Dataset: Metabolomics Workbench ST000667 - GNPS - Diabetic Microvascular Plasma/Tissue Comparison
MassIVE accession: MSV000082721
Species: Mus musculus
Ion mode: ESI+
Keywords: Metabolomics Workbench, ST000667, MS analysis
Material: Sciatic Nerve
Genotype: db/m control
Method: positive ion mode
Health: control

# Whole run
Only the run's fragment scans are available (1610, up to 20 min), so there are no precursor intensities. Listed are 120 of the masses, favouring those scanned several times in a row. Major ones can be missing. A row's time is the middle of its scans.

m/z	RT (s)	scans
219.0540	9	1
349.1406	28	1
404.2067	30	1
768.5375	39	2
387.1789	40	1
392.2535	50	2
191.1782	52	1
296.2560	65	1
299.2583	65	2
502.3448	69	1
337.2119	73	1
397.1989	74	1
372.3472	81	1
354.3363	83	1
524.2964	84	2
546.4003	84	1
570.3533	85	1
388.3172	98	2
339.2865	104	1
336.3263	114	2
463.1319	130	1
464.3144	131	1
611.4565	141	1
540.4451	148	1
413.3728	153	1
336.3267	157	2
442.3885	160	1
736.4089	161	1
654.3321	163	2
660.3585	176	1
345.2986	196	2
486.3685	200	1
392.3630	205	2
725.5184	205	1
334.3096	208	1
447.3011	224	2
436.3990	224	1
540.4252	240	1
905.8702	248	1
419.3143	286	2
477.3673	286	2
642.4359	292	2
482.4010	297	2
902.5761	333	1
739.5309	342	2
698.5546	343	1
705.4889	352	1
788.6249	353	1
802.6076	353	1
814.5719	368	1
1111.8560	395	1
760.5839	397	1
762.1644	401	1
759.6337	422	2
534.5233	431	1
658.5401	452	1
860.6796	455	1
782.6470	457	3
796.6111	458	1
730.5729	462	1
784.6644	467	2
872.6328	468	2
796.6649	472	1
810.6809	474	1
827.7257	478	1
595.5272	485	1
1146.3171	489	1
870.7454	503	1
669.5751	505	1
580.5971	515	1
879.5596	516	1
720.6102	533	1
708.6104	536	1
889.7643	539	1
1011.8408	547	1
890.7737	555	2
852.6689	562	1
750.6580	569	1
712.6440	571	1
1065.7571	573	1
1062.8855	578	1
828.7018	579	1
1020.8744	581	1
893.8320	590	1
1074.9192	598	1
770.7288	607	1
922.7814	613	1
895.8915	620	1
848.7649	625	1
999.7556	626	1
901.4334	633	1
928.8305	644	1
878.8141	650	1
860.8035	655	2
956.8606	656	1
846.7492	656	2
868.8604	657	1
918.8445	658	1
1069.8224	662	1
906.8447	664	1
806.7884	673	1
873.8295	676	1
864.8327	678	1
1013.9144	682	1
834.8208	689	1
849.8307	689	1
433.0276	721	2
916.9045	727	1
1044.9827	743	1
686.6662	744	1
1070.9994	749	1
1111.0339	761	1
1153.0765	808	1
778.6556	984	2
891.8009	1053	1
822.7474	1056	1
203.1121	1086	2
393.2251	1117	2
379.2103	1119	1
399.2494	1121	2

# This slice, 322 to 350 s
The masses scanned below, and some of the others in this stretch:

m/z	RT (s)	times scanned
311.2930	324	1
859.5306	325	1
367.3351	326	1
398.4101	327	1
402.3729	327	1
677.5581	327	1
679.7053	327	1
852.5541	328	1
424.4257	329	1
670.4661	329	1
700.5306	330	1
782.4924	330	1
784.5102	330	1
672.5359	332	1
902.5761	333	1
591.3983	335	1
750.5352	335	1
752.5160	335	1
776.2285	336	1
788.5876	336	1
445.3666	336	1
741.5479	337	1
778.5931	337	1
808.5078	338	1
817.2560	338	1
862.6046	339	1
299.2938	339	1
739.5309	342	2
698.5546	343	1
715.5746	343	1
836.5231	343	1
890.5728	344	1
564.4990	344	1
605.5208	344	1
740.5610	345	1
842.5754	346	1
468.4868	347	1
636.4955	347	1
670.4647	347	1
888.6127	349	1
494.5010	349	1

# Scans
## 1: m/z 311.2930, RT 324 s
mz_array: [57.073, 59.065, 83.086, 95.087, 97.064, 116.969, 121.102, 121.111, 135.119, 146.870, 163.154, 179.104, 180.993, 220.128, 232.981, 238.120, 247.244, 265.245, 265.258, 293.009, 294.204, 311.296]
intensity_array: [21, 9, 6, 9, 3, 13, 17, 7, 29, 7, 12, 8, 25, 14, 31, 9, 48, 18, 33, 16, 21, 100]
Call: A weak lead: FA 18:1 ethyl ester, C20H38O2, [M+H]+.

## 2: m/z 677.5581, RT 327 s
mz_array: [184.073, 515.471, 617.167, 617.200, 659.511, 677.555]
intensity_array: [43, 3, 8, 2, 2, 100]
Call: Fragments are those of a sphingomyelin. Mass fits SM 32:0;O2, C37H77N2O6P, as [M+H]+. Sum composition; the individual chains are not resolved.
Annotated peaks: 677.555 C37H78N2O6P+ precursor; 184.073 C5H15NO4P+

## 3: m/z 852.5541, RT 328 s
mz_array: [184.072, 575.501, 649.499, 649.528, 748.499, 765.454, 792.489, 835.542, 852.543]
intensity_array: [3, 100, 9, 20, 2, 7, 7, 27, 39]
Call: PI 34:2, C43H79O13P, [M+NH4]+; phosphatidylinositol by its class-specific fragments.
Annotated peaks: 835.542 C43H80O13P+ loss of NH3; 765.454 C38H70O13P+ loss of C5H13N

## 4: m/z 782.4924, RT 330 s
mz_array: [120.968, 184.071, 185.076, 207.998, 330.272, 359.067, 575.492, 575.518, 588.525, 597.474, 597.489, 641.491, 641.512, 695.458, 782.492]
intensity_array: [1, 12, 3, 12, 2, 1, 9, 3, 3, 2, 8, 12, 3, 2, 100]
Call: [M+H]+ of PS 36:5, C42H72NO10P (rule-based lipid annotation).
Annotated peaks: 782.492 C42H73NO10P+ precursor; 641.491 C37H70O6P+ loss of C5H3NO4; 597.474 C35H65O7+ loss of C7H8NO3P; 575.518 C41H67O+; 359.067 C18H16O6P+; 120.968 C2H2O4P+

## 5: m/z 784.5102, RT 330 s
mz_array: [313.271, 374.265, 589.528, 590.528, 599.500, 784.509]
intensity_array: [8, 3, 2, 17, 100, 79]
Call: Level 3: PS 36:4 | C42H74NO10P | [M+H]+. Only the total of carbons and double bonds is known.

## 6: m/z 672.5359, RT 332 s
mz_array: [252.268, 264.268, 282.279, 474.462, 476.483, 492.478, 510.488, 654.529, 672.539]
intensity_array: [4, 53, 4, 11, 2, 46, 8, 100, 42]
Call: hexosylceramide; HexCer 18:1;O2/14:0; C38H73NO8; [M+H]+. Double-bond positions are not determined.
Annotated peaks: 672.539 C38H74NO8+ precursor; 654.529 C38H72NO7+ loss of H2O; 510.488 C32H64NO3+ loss of C6H10O5; 492.478 C32H62NO2+ loss of C6H12O6; 264.268 C18H34N+; 252.268 C17H34N+

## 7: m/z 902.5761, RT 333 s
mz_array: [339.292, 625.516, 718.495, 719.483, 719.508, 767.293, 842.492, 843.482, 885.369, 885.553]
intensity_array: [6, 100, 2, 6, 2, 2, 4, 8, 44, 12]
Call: Fragments are those of a phosphatidylinositol. Mass fits PI 38:5, C47H81O13P, as [M+NH4]+.
Annotated peaks: 885.553 C47H82O13P+ loss of NH3

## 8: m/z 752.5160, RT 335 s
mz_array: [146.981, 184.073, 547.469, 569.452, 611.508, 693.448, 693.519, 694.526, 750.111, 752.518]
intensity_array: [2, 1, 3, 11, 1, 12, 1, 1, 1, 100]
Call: Ion C40H76NNaO8P+, likely [M+Na]+ of C40H76NO8P; structure open. Estimated probability 0.98. Class: Glycerophospholipids.
Annotated peaks: 752.518 C40H76NNaO8P+ precursor; 693.519 C39H75NaO6P+ loss of CHNO2; 693.448 C37H67NaO8P+ loss of C3H9N; 146.981 C2H5NaO4P+

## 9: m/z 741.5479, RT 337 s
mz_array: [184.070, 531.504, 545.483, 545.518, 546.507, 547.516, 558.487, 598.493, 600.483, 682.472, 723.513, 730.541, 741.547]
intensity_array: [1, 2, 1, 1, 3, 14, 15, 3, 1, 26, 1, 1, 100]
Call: Best ion formula, uncertain: C39H79N2NaO7P+. Estimated probability 0.85. Class: Sphingolipids.

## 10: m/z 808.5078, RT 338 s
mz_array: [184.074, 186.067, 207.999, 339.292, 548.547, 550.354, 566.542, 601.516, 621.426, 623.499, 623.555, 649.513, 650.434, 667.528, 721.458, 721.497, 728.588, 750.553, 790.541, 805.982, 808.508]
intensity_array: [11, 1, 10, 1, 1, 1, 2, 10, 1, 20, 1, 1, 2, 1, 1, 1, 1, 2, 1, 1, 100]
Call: phosphatidylserine; PS 38:6; C44H74NO10P; [M+H]+. Sum composition; the individual chains are not resolved.
Annotated peaks: 808.508 C44H75NO10P+ precursor; 550.354 C27H53NO8P+; 339.292 C21H39O3+

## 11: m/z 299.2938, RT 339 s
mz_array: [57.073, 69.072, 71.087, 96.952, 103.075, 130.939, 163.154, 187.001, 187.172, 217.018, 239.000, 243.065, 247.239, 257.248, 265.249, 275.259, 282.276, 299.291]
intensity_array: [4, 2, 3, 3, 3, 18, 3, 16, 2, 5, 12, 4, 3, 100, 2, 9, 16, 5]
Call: [M+H]+ of C19H38O2; a weak lead is Isopropyl palmitate, CCCCCCCCCCCCCCCC(=O)OC(C)C or something close to it. Estimated probability 0.62. Class: Fatty Acyls.
Annotated peaks: 257.248 C16H33O2+ loss of C3H6

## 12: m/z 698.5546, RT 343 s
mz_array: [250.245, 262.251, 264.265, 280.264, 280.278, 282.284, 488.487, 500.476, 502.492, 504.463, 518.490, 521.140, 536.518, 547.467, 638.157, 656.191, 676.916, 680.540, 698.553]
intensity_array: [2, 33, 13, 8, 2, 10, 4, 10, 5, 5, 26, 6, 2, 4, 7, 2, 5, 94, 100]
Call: The ion is C40H76NO8+. This scan alone may not settle the call.

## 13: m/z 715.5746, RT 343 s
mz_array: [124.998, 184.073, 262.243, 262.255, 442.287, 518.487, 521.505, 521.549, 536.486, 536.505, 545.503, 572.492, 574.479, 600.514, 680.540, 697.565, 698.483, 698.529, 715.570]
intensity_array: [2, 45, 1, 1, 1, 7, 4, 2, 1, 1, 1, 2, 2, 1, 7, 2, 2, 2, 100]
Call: SM 35:2;O2, C40H79N2O6P, [M+H]+; sphingomyelin by its class-specific fragments.
Annotated peaks: 715.570 C40H80N2O6P+ precursor; 697.565 C40H78N2O5P+ loss of H2O; 680.540 C40H75NO5P+ loss of H2O + NH3; 184.073 C5H15NO4P+

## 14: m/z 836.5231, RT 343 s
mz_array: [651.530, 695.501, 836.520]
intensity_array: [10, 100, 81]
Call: Best ion formula, uncertain: C49H75NO8P+.

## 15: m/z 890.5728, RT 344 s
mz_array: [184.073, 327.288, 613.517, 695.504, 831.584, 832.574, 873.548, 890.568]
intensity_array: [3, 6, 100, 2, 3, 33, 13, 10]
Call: The ion is C46H85NO13P+. Estimated probability 0.98.
Annotated peaks: 890.568 C46H85NO13P+ precursor; 873.548 C46H82O13P+ loss of NH3; 327.288 C20H39O3+

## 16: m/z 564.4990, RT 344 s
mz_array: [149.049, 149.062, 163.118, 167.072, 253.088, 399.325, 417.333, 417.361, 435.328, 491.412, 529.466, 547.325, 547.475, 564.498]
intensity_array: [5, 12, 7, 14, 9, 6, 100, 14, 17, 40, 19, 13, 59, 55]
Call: Losses from the precursor: NH3 to 547.475, H2O + NH3 to 529.466.

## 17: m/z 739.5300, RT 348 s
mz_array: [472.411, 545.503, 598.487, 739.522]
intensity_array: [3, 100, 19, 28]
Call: Best ion formula, uncertain: C40H76NaO10+. Another ion of the same compound would help confirm this. Estimated probability 0.62.

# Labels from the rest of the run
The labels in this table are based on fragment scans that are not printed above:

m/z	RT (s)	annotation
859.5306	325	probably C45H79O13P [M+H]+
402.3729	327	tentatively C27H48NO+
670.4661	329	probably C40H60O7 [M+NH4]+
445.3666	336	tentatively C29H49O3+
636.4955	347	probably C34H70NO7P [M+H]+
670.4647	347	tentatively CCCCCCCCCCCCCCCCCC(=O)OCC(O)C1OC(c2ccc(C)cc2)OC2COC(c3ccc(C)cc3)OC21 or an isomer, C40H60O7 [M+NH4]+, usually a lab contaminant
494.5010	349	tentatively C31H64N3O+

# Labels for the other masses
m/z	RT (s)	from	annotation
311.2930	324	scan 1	tentatively FA 18:1 ethyl ester, C20H38O2 [M+H]+
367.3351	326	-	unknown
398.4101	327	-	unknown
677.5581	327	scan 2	SM 32:0;O2, C37H77N2O6P [M+H]+
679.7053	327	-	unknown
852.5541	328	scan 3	PI 34:2, C43H79O13P [M+NH4]+
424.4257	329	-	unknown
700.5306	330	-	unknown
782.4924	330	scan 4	PS 36:5, C42H72NO10P [M+H]+
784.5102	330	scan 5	PS 36:4, C42H74NO10P [M+H]+
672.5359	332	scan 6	HexCer 18:1;O2/14:0, C38H73NO8 [M+H]+
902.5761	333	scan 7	PI 38:5, C47H81O13P [M+NH4]+
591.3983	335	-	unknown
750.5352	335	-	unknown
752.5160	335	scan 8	probably C40H76NO8P [M+Na]+
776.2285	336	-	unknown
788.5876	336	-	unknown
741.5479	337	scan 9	tentatively C39H79N2NaO7P+
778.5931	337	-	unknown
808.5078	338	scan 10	PS 38:6, C44H74NO10P [M+H]+
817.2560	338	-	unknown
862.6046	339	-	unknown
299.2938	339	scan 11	tentatively Isopropyl palmitate or an isomer, C19H38O2 [M+H]+, usually a lab contaminant
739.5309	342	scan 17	tentatively C40H76NaO10+
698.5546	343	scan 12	probably C40H76NO8+
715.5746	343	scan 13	SM 35:2;O2, C40H79N2O6P [M+H]+
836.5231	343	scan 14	tentatively C49H75NO8P+
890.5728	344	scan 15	C46H85NO13P+
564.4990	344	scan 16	unknown
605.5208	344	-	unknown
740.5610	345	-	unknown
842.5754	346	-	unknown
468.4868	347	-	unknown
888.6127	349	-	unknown